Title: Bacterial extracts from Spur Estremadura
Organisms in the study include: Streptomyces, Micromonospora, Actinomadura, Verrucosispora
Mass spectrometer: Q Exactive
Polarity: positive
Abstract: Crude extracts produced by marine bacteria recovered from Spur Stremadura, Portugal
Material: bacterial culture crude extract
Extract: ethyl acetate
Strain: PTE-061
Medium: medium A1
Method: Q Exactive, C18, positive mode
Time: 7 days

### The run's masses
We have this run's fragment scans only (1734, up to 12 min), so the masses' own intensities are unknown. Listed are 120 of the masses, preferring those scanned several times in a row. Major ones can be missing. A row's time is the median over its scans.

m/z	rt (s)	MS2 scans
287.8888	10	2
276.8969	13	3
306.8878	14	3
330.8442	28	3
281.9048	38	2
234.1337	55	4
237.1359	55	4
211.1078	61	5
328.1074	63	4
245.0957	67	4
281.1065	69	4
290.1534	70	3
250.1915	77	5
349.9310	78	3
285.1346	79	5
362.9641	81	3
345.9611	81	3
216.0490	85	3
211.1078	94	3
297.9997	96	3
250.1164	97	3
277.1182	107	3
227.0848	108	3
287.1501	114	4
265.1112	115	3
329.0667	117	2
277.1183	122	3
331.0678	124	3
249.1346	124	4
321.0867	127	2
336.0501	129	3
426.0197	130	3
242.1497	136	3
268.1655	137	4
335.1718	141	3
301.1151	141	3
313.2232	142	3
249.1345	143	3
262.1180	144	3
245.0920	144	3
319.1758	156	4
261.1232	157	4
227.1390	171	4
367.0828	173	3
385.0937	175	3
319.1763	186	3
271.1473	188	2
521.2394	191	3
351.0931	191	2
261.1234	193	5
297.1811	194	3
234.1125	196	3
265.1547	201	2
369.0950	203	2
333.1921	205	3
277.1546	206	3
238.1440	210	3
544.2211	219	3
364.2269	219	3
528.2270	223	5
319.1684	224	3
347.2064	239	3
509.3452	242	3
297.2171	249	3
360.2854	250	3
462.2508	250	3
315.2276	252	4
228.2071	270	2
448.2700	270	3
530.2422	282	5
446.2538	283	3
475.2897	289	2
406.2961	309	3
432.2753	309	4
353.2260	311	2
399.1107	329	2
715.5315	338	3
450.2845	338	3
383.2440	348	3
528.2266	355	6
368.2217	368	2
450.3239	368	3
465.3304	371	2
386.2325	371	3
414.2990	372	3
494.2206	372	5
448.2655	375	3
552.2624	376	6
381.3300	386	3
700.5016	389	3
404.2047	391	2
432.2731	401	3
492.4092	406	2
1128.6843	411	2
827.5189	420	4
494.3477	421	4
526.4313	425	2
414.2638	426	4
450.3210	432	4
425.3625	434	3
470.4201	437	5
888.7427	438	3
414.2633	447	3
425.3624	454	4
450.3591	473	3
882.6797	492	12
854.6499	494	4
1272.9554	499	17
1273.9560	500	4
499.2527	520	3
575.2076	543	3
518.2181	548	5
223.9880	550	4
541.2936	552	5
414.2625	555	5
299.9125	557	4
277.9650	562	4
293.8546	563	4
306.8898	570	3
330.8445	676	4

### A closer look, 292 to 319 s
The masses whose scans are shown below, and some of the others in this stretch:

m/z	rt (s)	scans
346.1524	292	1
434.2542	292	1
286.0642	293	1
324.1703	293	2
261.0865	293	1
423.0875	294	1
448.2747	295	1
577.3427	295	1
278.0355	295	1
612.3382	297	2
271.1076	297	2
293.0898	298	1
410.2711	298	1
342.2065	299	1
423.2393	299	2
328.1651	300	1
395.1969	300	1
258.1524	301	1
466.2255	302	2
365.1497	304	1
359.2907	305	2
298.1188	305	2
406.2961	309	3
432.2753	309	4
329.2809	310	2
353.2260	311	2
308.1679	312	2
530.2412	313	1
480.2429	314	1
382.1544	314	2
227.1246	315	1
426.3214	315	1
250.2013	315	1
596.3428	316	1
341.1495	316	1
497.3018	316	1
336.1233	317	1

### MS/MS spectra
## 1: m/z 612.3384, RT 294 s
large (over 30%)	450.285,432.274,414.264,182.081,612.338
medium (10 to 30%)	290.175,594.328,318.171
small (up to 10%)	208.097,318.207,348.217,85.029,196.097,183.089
Likely formula C31H49NO11 ([M+H]+, ion C31H50NO11+).
Annotated peaks:
  85.029 = C4H5O2+
  182.081 = C9H12NO3+
  196.097 = C10H14NO3+
  208.097 = C11H14NO3+
  290.175 = C17H24NO3+
  318.171 = C18H24NO4+
  318.207 = C19H28NO3+
  348.217 = C20H30NO4+
  414.264 = C25H36NO4+ (C6H14O7 lost)
  432.274 = C25H38NO5+ (C6H12O6 lost)
  450.285 = C25H40NO6+ (C6H10O5 lost)
  594.328 = C31H48NO10+ (H2O lost)
  612.338 = C31H50NO11+ precursor

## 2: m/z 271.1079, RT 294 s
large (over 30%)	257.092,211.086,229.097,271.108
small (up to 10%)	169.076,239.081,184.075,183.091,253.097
Likely formula C15H14N2O3 ([M+H]+, ion C15H15N2O3+).
Chance of each structure for C15H14N2O3 [M+H]+:
  Sphecoline C, COC(=O)c1cc2c([nH]c3ccccc32)c(C(C)O)n1: 0.14
  COC(=O)c1cc2c([nH]c3ccccc32)c(CCO)n1 (in silico): 0.04
  other: 0.82
Annotated peaks:
  169.076 = C11H9N2+ (C4H6O3 lost)
  211.086 = C13H11N2O+ (C2H4O2 lost)
  229.097 = C13H13N2O2+ (C2H2O lost)
  239.081 = C14H11N2O2+ (CH4O lost)
  257.092 = C14H13N2O3+ (CH2 lost)
  271.108 = C15H15N2O3+ precursor

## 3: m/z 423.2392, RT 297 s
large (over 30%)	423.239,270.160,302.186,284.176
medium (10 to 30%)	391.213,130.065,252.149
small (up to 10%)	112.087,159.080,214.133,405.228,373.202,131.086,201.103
Likely formula C24H30N4O3 ([M+H]+, ion C24H31N4O3+). Class: Benzene and substituted derivatives.
Annotated peaks:
  112.087 = C5H10N3+
  130.065 = C9H8N+
  131.086 = C10H11+
  159.080 = C11H11O+
  201.103 = C12H13N2O+
  214.133 = C13H16N3+
  252.149 = C16H18N3+ (C8H13NO3 lost)
  270.160 = C16H20N3O+ (C8H11NO2 lost)
  284.176 = C17H22N3O+ (C7H9NO2 lost)
  302.186 = C17H24N3O2+ (C7H7NO lost)
  373.202 = C23H25N4O+
  391.213 = C23H27N4O2+ (CH4O lost)
  405.228 = C24H29N4O2+ (H2O lost)
  423.239 = C24H31N4O3+ precursor

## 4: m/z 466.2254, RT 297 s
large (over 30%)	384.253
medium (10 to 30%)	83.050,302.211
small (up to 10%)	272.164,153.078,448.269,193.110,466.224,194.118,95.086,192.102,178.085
Tentative formulas, best first: C24H36NO6S+ 0.75. Under C24H36NO6S+: peaks explained: 384.253 C24H34NO3+, 302.211 C19H28NO2+, 272.164 C17H22NO2+, 83.050 C5H7O+.

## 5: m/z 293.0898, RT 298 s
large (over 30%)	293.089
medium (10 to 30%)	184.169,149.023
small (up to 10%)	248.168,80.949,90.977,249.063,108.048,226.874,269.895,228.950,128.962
Comes out with scan 2, and the two masses fit one molecule, C15H14N2O3, as [M+H]+ there and [M+Na]+ here. So this ion is probably C15H14N2NaO3+.

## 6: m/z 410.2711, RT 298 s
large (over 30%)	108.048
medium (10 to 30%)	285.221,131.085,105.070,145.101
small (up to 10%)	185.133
Likely formula C23H39NO3S ([M+H]+, ion C23H40NO3S+). Class: Steroids and steroid derivatives.
Annotated peaks:
  105.070 = C8H9+
  108.048 = C3H10NOS+
  131.085 = C10H11+
  145.101 = C11H13+
  285.221 = C20H29O+

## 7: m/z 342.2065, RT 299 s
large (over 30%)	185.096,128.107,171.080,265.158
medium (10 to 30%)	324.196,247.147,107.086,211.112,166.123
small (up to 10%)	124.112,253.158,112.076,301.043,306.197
The ion is C21H28NO3+.
Annotated peaks:
  107.086 = C8H11+
  112.076 = C6H10NO+
  124.112 = C8H14N+
  128.107 = C7H14NO+
  166.123 = C10H16NO+ (C11H12O2 lost)
  171.080 = C12H11O+ (C9H17NO2 lost)
  185.096 = C13H13O+ (C8H15NO2 lost)
  211.112 = C15H15O+ (C6H13NO2 lost)
  247.147 = C19H19+
  253.158 = C18H21O+ (C3H7NO2 lost)
  265.158 = C19H21O+ (C2H7NO2 lost)
  324.196 = C21H26NO2+ (H2O lost)

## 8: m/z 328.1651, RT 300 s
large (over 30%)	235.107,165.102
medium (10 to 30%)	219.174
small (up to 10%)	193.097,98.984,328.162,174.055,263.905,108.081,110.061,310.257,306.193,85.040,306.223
Tentative formulas, best first: C18H22N3O3+ 0.77. If right, neutral C18H21N3O3, [M+H]+. Under C18H22N3O3+: peaks explained: 235.107 C12H15N2O3+, 193.097 C10H13N2O2+, 174.055 C10H8NO2+, 165.102 C9H13N2O+, 110.061 C6H8NO+, 108.081 C7H10N+.

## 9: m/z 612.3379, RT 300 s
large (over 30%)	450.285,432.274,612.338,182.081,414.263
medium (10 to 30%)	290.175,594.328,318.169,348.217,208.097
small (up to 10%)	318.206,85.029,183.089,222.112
Likely formula C31H49NO11 ([M+H]+, ion C31H50NO11+).
Annotated peaks:
  85.029 = C4H5O2+
  182.081 = C9H12NO3+
  208.097 = C11H14NO3+
  222.112 = C12H16NO3+
  290.175 = C17H24NO3+
  318.169 = C18H24NO4+
  318.206 = C19H28NO3+
  348.217 = C20H30NO4+
  414.263 = C25H36NO4+ (C6H14O7 lost)
  432.274 = C25H38NO5+ (C6H12O6 lost)
  450.285 = C25H40NO6+ (C6H10O5 lost)
  594.328 = C31H48NO10+ (H2O lost)
  612.338 = C31H50NO11+ precursor

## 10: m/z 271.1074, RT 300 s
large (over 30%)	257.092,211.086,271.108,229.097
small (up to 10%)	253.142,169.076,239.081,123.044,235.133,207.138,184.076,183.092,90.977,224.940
Likely formula C15H14N2O3 ([M+H]+, ion C15H15N2O3+).
Chance of each structure for C15H14N2O3 [M+H]+:
  Sphecoline C, COC(=O)c1cc2c([nH]c3ccccc32)c(C(C)O)n1: 0.14
  COC(=O)c1cc2c([nH]c3ccccc32)c(CCO)n1 (in silico): 0.04
  other: 0.82
Annotated peaks:
  169.076 = C11H9N2+ (C4H6O3 lost)
  211.086 = C13H11N2O+ (C2H4O2 lost)
  229.097 = C13H13N2O2+ (C2H2O lost)
  239.081 = C14H11N2O2+ (CH4O lost)
  257.092 = C14H13N2O3+ (CH2 lost)
  271.108 = C15H15N2O3+ precursor

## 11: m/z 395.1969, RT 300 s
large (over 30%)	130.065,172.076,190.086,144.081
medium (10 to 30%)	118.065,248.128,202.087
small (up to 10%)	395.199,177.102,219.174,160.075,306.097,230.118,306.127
Level 3: related to the [M+H]+ ion of Fusarindole B, OCC(O)C(c1c[nH]c2ccccc12)c1c[nH]c2ccccc12, with +C4H8O2 (+88.0524 Da). Formula C23H26N2O4, [M+H]+. The scaffold is a hypothesis.
Annotated peaks:
  118.065 = C8H8N+
  130.065 = C9H8N+
  144.081 = C10H10N+
  160.075 = C10H10NO+
  172.076 = C11H10NO+
  190.086 = C11H12NO2+
  230.118 = C14H16NO2+ (C9H11NO2 lost)
  248.128 = C14H18NO3+ (C9H9NO lost)
  395.199 = C23H27N2O4+ precursor

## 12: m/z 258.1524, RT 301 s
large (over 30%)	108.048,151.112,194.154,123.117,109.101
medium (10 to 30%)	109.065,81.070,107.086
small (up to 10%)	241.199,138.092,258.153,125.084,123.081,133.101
Ion formula probably C13H24NO2S+.
Annotated peaks:
  81.070 = C6H9+ (C7H15NO2S lost)
  107.086 = C8H11+ (C5H13NO2S lost)
  108.048 = C3H10NOS+ (C10H14O lost)
  109.065 = C7H9O+ (C6H15NOS lost)
  109.101 = C8H13+ (C5H11NO2S lost)
  123.081 = C8H11O+ (C5H13NOS lost)
  123.117 = C9H15+ (C4H9NO2S lost)
  138.092 = C8H12NO+ (C5H12OS lost)
  151.112 = C10H15O+ (C3H9NOS lost)
  194.154 = C12H20NO+ (CH4OS lost)
  258.153 = C13H24NO2S+ precursor

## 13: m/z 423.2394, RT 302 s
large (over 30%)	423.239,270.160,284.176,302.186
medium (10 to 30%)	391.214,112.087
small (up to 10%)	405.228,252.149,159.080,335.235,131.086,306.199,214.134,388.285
Likely formula C24H30N4O3 ([M+H]+, ion C24H31N4O3+). Class: Benzene and substituted derivatives.
Annotated peaks:
  112.087 = C5H10N3+
  131.086 = C10H11+
  159.080 = C11H11O+
  214.134 = C13H16N3+
  252.149 = C16H18N3+ (C8H13NO3 lost)
  270.160 = C16H20N3O+ (C8H11NO2 lost)
  284.176 = C17H22N3O+ (C7H9NO2 lost)
  302.186 = C17H24N3O2+ (C7H7NO lost)
  391.214 = C23H27N4O2+ (CH4O lost)
  405.228 = C24H29N4O2+ (H2O lost)
  423.239 = C24H31N4O3+ precursor

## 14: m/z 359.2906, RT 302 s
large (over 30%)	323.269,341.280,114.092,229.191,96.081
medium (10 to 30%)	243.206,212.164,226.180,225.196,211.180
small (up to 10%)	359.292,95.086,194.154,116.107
Likely formula C19H38N2O4 ([M+H]+, ion C19H39N2O4+).
Annotated peaks:
  95.086 = C7H11+
  96.081 = C6H10N+
  114.092 = C6H12NO+
  116.107 = C6H14NO+
  194.154 = C12H20NO+
  211.180 = C12H23N2O+ (C7H16O3 lost)
  212.164 = C12H22NO2+ (C7H17NO2 lost)
  225.196 = C13H25N2O+ (C6H14O3 lost)
  226.180 = C13H24NO2+ (C6H15NO2 lost)
  229.191 = C12H25N2O2+ (C7H14O2 lost)
  243.206 = C13H27N2O2+ (C6H12O2 lost)
  323.269 = C19H35N2O2+ (2 H2O lost)
  341.280 = C19H37N2O3+ (H2O lost)
  359.292 = C19H39N2O4+ precursor

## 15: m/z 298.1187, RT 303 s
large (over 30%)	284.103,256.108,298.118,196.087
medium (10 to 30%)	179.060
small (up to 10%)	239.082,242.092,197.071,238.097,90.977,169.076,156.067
Likely formula C16H15N3O3 ([M+H]+, ion C16H16N3O3+). Class: Harmala alkaloids.
Chance of each structure for C16H15N3O3 [M+H]+:
  COC(=O)c1cc2c([nH]c3ccccc32)c(CNC(C)=O)n1 (in silico): 0.16
  COC(=O)c1cc2c([nH]c3ccc(NC(C)=O)cc32)c(C)n1: 0.10
  COC(=O)c1cc(C#CCNC(C)=O)c2cccc(N)c2n1: 0.04
  other: 0.70
Annotated peaks:
  169.076 = C11H9N2+ (C5H7NO3 lost)
  179.060 = C12H7N2+ (C4H9NO3 lost)
  196.087 = C12H10N3+ (C4H6O3 lost)
  197.071 = C12H9N2O+ (C4H7NO2 lost)
  238.097 = C14H12N3O+ (C2H4O2 lost)
  239.082 = C14H11N2O2+ (C2H5NO lost)
  242.092 = C13H12N3O2+ (C3H4O lost)
  256.108 = C14H14N3O2+ (C2H2O lost)
  284.103 = C15H14N3O3+ (CH2 lost)
  298.118 = C16H16N3O3+ precursor

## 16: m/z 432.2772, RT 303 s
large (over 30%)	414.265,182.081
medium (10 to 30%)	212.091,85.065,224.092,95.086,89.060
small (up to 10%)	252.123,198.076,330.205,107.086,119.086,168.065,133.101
Likely formula C25H37NO5 ([M+H]+, ion C25H38NO5+). Class: Prenol lipids.
Annotated peaks:
  85.065 = C5H9O+
  95.086 = C7H11+
  107.086 = C8H11+
  119.086 = C9H11+
  133.101 = C10H13+
  168.065 = C8H10NO3+
  182.081 = C9H12NO3+
  198.076 = C9H12NO4+
  212.091 = C10H14NO4+
  224.092 = C11H14NO4+
  252.123 = C13H18NO4+ (C12H20O lost)
  330.205 = C20H28NO3+ (C5H10O2 lost)
  414.265 = C25H36NO4+ (H2O lost)

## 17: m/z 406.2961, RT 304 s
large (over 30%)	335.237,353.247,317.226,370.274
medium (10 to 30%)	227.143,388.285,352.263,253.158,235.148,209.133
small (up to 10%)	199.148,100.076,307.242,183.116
The ion is C24H40NO4+. Class: Steroids and steroid derivatives.
Annotated peaks:
  100.076 = C5H10NO+
  183.116 = C14H15+
  199.148 = C15H19+
  209.133 = C16H17+
  307.242 = C23H31+
  317.226 = C24H29+
  335.237 = C24H31O+
  352.263 = C24H34NO+ (3 H2O lost)
  353.247 = C24H33O2+ (2 H2O + NH3 lost)
  370.274 = C24H36NO2+ (2 H2O lost)
  388.285 = C24H38NO3+ (H2O lost)

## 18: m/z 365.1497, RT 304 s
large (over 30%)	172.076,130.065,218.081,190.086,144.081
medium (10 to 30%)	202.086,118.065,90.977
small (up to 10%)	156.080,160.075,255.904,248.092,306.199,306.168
Likely formula C21H20N2O4 ([M+H]+, ion C21H21N2O4+). Class: Indoles and derivatives.
Chance of each structure for C21H20N2O4 [M+H]+:
  O=C(O)Cc1c(C(c2c[nH]c3ccccc23)C(O)CO)[nH]c2ccccc12 (in silico): 0.24
  other: 0.76
Annotated peaks:
  118.065 = C8H8N+
  130.065 = C9H8N+
  144.081 = C10H10N+
  156.080 = C11H10N+
  160.075 = C10H10NO+
  172.076 = C11H10NO+ (C10H11NO3 lost)
  190.086 = C11H12NO2+ (C10H9NO2 lost)
  202.086 = C12H12NO2+ (C9H9NO2 lost)
  218.081 = C12H12NO3+ (C9H9NO lost)
  248.092 = C13H14NO4+ (C8H7N lost)

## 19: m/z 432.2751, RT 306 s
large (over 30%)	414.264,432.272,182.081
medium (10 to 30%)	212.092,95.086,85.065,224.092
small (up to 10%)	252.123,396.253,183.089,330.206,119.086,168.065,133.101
Likely formula C25H37NO5 ([M+H]+, ion C25H38NO5+). Class: Prenol lipids.
Annotated peaks:
  85.065 = C5H9O+
  95.086 = C7H11+
  119.086 = C9H11+
  133.101 = C10H13+
  168.065 = C8H10NO3+
  182.081 = C9H12NO3+
  212.092 = C10H14NO4+
  224.092 = C11H14NO4+
  252.123 = C13H18NO4+ (C12H20O lost)
  330.206 = C20H28NO3+ (C5H10O2 lost)
  396.253 = C25H34NO3+ (2 H2O lost)
  414.264 = C25H36NO4+ (H2O lost)
  432.272 = C25H38NO5+ precursor

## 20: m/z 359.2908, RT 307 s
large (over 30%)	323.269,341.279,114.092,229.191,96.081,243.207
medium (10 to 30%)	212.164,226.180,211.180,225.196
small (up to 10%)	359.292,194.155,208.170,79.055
Likely formula C19H38N2O4 ([M+H]+, ion C19H39N2O4+).
Annotated peaks:
  79.055 = C6H7+
  96.081 = C6H10N+
  114.092 = C6H12NO+
  194.155 = C12H20NO+
  211.180 = C12H23N2O+ (C7H16O3 lost)
  212.164 = C12H22NO2+ (C7H17NO2 lost)
  225.196 = C13H25N2O+ (C6H14O3 lost)
  226.180 = C13H24NO2+ (C6H15NO2 lost)
  229.191 = C12H25N2O2+ (C7H14O2 lost)
  243.207 = C13H27N2O2+ (C6H12O2 lost)
  323.269 = C19H35N2O2+ (2 H2O lost)
  341.279 = C19H37N2O3+ (H2O lost)
  359.292 = C19H39N2O4+ precursor

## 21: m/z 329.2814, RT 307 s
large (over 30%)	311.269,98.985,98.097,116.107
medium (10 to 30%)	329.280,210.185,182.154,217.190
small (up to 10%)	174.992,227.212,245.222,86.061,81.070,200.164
Likely formula C18H36N2O3 ([M+H]+, ion C18H37N2O3+).
Annotated peaks:
  81.070 = C6H9+
  86.061 = C4H8NO+
  98.097 = C6H12N+
  116.107 = C6H14NO+
  182.154 = C11H20NO+ (C7H17NO2 lost)
  200.164 = C11H22NO2+ (C7H15NO lost)
  210.185 = C13H24NO+ (C5H13NO2 lost)
  217.190 = C11H25N2O2+ (C7H12O lost)
  227.212 = C13H27N2O+ (C5H10O2 lost)
  245.222 = C13H29N2O2+ (C5H8O lost)
  311.269 = C18H35N2O2+ (H2O lost)
  329.280 = C18H37N2O3+ precursor

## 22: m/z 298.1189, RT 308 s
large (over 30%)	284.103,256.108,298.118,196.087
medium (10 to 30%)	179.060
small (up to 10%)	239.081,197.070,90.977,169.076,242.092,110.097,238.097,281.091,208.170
Likely formula C16H15N3O3 ([M+H]+, ion C16H16N3O3+). Class: Harmala alkaloids.
Chance of each structure for C16H15N3O3 [M+H]+:
  COC(=O)c1cc2c([nH]c3ccccc32)c(CNC(C)=O)n1 (in silico): 0.16
  COC(=O)c1cc2c([nH]c3ccc(NC(C)=O)cc32)c(C)n1: 0.10
  COC(=O)c1cc(C#CCNC(C)=O)c2cccc(N)c2n1: 0.04
  other: 0.70
Annotated peaks:
  169.076 = C11H9N2+ (C5H7NO3 lost)
  179.060 = C12H7N2+ (C4H9NO3 lost)
  196.087 = C12H10N3+ (C4H6O3 lost)
  197.070 = C12H9N2O+ (C4H7NO2 lost)
  239.081 = C14H11N2O2+ (C2H5NO lost)
  242.092 = C13H12N3O2+ (C3H4O lost)
  256.108 = C14H14N3O2+ (C2H2O lost)
  284.103 = C15H14N3O3+ (CH2 lost)
  298.118 = C16H16N3O3+ precursor

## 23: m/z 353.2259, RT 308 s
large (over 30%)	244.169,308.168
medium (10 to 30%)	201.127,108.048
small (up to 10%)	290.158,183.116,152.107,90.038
Ion formula probably C19H33N2O2S+.
Annotated peaks:
  108.048 = C3H10NOS+
  201.127 = C14H17O+
  244.169 = C16H22NO+
  290.158 = C17H24NOS+
  308.168 = C17H26NO2S+ (C2H7N lost)

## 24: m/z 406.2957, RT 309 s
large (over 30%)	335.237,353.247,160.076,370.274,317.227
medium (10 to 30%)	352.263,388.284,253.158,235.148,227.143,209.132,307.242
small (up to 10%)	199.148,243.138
The ion is C24H40NO4+. Class: Steroids and steroid derivatives.
Annotated peaks:
  160.076 = C10H10NO+
  199.148 = C15H19+
  209.132 = C16H17+
  307.242 = C23H31+
  317.227 = C24H29+
  335.237 = C24H31O+
  352.263 = C24H34NO+ (3 H2O lost)
  353.247 = C24H33O2+ (2 H2O + NH3 lost)
  370.274 = C24H36NO2+ (2 H2O lost)
  388.284 = C24H38NO3+ (H2O lost)

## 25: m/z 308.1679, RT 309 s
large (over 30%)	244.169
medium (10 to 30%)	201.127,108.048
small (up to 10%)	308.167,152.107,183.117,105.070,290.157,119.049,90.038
The ion is C17H26NO2S+. Class: Benzene and substituted derivatives.
Annotated peaks:
  108.048 = C3H10NOS+
  152.107 = C9H14NO+ (C8H12OS lost)
  183.117 = C14H15+
  201.127 = C14H17O+ (C3H9NOS lost)
  244.169 = C16H22NO+ (CH4OS lost)
  308.167 = C17H26NO2S+ precursor

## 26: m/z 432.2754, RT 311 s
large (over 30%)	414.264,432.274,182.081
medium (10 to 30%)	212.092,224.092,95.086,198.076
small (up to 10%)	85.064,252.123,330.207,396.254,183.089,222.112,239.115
Likely formula C25H37NO5 ([M+H]+, ion C25H38NO5+). Class: Prenol lipids.
Annotated peaks:
  85.064 = C5H9O+
  95.086 = C7H11+
  182.081 = C9H12NO3+
  198.076 = C9H12NO4+
  212.092 = C10H14NO4+
  222.112 = C12H16NO3+
  224.092 = C11H14NO4+
  252.123 = C13H18NO4+ (C12H20O lost)
  330.207 = C20H28NO3+ (C5H10O2 lost)
  396.254 = C25H34NO3+ (2 H2O lost)
  414.264 = C25H36NO4+ (H2O lost)
  432.274 = C25H38NO5+ precursor

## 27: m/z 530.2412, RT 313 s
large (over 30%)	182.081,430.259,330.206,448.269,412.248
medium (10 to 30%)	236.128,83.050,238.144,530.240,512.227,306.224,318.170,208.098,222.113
Tentative formulas, best first: C25H40NO9S+ 0.74. Under C25H40NO9S+: assigned ions: 448.269 C25H38NO6+, 430.259 C25H36NO5+, 330.206 C20H28NO3+, 318.170 C18H24NO4+, 306.224 C19H32NS+, 238.144 C13H20NO3+, 236.128 C13H18NO3+, 222.113 C12H16NO3+, 208.098 C11H14NO3+, 182.081 C9H12NO3+, 83.050 C5H7O+.

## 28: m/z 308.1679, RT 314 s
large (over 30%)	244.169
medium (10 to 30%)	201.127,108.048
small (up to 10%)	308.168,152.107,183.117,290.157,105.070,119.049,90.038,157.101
The ion is C17H26NO2S+. Class: Benzene and substituted derivatives.
Annotated peaks:
  108.048 = C3H10NOS+
  152.107 = C9H14NO+ (C8H12OS lost)
  183.117 = C14H15+
  201.127 = C14H17O+ (C3H9NOS lost)
  244.169 = C16H22NO+ (CH4OS lost)
  308.168 = C17H26NO2S+ precursor

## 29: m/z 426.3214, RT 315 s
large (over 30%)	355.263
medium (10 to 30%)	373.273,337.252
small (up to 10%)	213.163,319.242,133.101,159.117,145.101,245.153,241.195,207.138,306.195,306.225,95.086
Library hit: cholic acid; C24H40O5; [M+NH4]+; CC(CCC(=O)O)C1CCC2C3C(O)CC4CC(O)CCC4(C)C3CC(O)C12C. Class: Steroids and steroid derivatives.
Annotated peaks:
  95.086 = C7H11+
  133.101 = C10H13+
  145.101 = C11H13+
  159.117 = C12H15+
  207.138 = C13H19O2+
  213.163 = C16H21+
  337.252 = C24H33O+
  355.263 = C24H35O2+
  373.273 = C24H37O3+ (2 H2O + NH3 lost)

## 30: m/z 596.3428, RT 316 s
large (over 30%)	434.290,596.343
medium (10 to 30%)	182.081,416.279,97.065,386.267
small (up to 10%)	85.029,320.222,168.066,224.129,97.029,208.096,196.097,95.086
Ion formula probably C31H50NO10+.
Annotated peaks:
  85.029 = C4H5O2+
  97.029 = C5H5O2+
  97.065 = C6H9O+
  168.066 = C8H10NO3+
  182.081 = C9H12NO3+
  320.222 = C19H30NO3+
  416.279 = C25H38NO4+ (C6H12O6 lost)
  434.290 = C25H40NO5+ (C6H10O5 lost)
  596.343 = C31H50NO10+ precursor

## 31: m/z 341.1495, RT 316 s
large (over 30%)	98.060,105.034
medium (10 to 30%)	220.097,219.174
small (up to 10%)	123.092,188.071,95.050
Likely formula C19H20N2O4 ([M+H]+, ion C19H21N2O4+).
Chance of each structure for C19H20N2O4 [M+H]+:
  4,5-dibenzamidopentanoic acid, O=C(O)CCC(CNC(=O)c1ccccc1)NC(=O)c1ccccc1: 0.20
  N-(3-benzamido-5-methyl-1,4-dioxan-2-yl)benzamide, CC1COC(NC(=O)c2ccccc2)C(NC(=O)c2ccccc2)O1: 0.03
  other: 0.77
Annotated peaks:
  98.060 = C5H8NO+
  105.034 = C7H5O+
  123.092 = C7H11N2+
  220.097 = C12H14NO3+ (C7H7NO lost)

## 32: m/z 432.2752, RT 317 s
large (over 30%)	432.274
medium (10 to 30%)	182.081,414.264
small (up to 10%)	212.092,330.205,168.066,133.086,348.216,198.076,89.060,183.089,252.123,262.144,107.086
The ion is C25H38NO5+. Class: Prenol lipids.
Annotated peaks:
  107.086 = C8H11+
  168.066 = C8H10NO3+
  182.081 = C9H12NO3+
  183.089 = C9H13NO3+•
  198.076 = C9H12NO4+
  212.092 = C10H14NO4+
  252.123 = C13H18NO4+ (C12H20O lost)
  262.144 = C15H20NO3+ (C10H18O2 lost)
  330.205 = C20H28NO3+ (C5H10O2 lost)
  348.216 = C20H30NO4+ (C5H8O lost)
  414.264 = C25H36NO4+ (H2O lost)
  432.274 = C25H38NO5+ precursor

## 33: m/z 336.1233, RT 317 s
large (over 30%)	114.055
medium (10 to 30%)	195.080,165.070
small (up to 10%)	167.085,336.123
The ion is C20H18NO4+. Class: Fluorenes.
Annotated peaks:
  114.055 = C5H8NO2+
  165.070 = C13H9+ (C7H9NO4 lost)
  167.085 = C13H11+ (C7H7NO4 lost)
  195.080 = C14H11O+ (C6H7NO3 lost)
  336.123 = C20H18NO4+ precursor

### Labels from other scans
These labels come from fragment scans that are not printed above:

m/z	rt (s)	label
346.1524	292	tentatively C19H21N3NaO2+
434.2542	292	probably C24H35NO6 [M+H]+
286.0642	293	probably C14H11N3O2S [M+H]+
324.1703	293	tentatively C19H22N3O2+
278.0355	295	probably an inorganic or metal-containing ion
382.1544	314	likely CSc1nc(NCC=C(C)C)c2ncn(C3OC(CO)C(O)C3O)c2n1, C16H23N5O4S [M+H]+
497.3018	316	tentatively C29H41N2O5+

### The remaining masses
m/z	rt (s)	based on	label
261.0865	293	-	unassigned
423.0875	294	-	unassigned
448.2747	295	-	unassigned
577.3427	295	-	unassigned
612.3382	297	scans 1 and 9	probably C31H49NO11 [M+H]+
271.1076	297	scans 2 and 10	probably C15H14N2O3 [M+H]+
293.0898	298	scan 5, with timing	probably [M+Na]+ of the molecule that gives 271.1076 (C15H14N2O3)
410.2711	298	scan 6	probably C23H39NO3S [M+H]+
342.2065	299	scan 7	C21H28NO3+
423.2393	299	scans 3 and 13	probably C24H30N4O3 [M+H]+
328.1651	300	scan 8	unassigned
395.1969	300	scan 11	probably C23H26N2O4 [M+H]+
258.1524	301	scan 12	tentatively C13H24NO2S+
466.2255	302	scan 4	unassigned
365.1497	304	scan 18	probably C21H20N2O4 [M+H]+
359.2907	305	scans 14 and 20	probably C19H38N2O4 [M+H]+
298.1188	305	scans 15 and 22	probably C16H15N3O3 [M+H]+
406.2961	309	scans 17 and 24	C24H40NO4+
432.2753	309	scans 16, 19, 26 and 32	probably C25H37NO5 [M+H]+
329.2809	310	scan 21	probably C18H36N2O3 [M+H]+
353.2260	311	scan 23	tentatively C19H33N2O2S+
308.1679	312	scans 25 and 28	C17H26NO2S+
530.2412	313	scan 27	unassigned
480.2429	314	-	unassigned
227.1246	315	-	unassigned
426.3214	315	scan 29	putatively cholic acid, C24H40O5 [M+NH4]+
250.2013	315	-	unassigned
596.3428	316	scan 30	tentatively C31H50NO10+
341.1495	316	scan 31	probably C19H20N2O4 [M+H]+
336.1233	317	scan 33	C20H18NO4+

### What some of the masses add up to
- At 297 s, 2 masses probably come from one molecule, C15H14N2O3: 271.1076 [M+H]+ and 293.0898 [M+Na]+.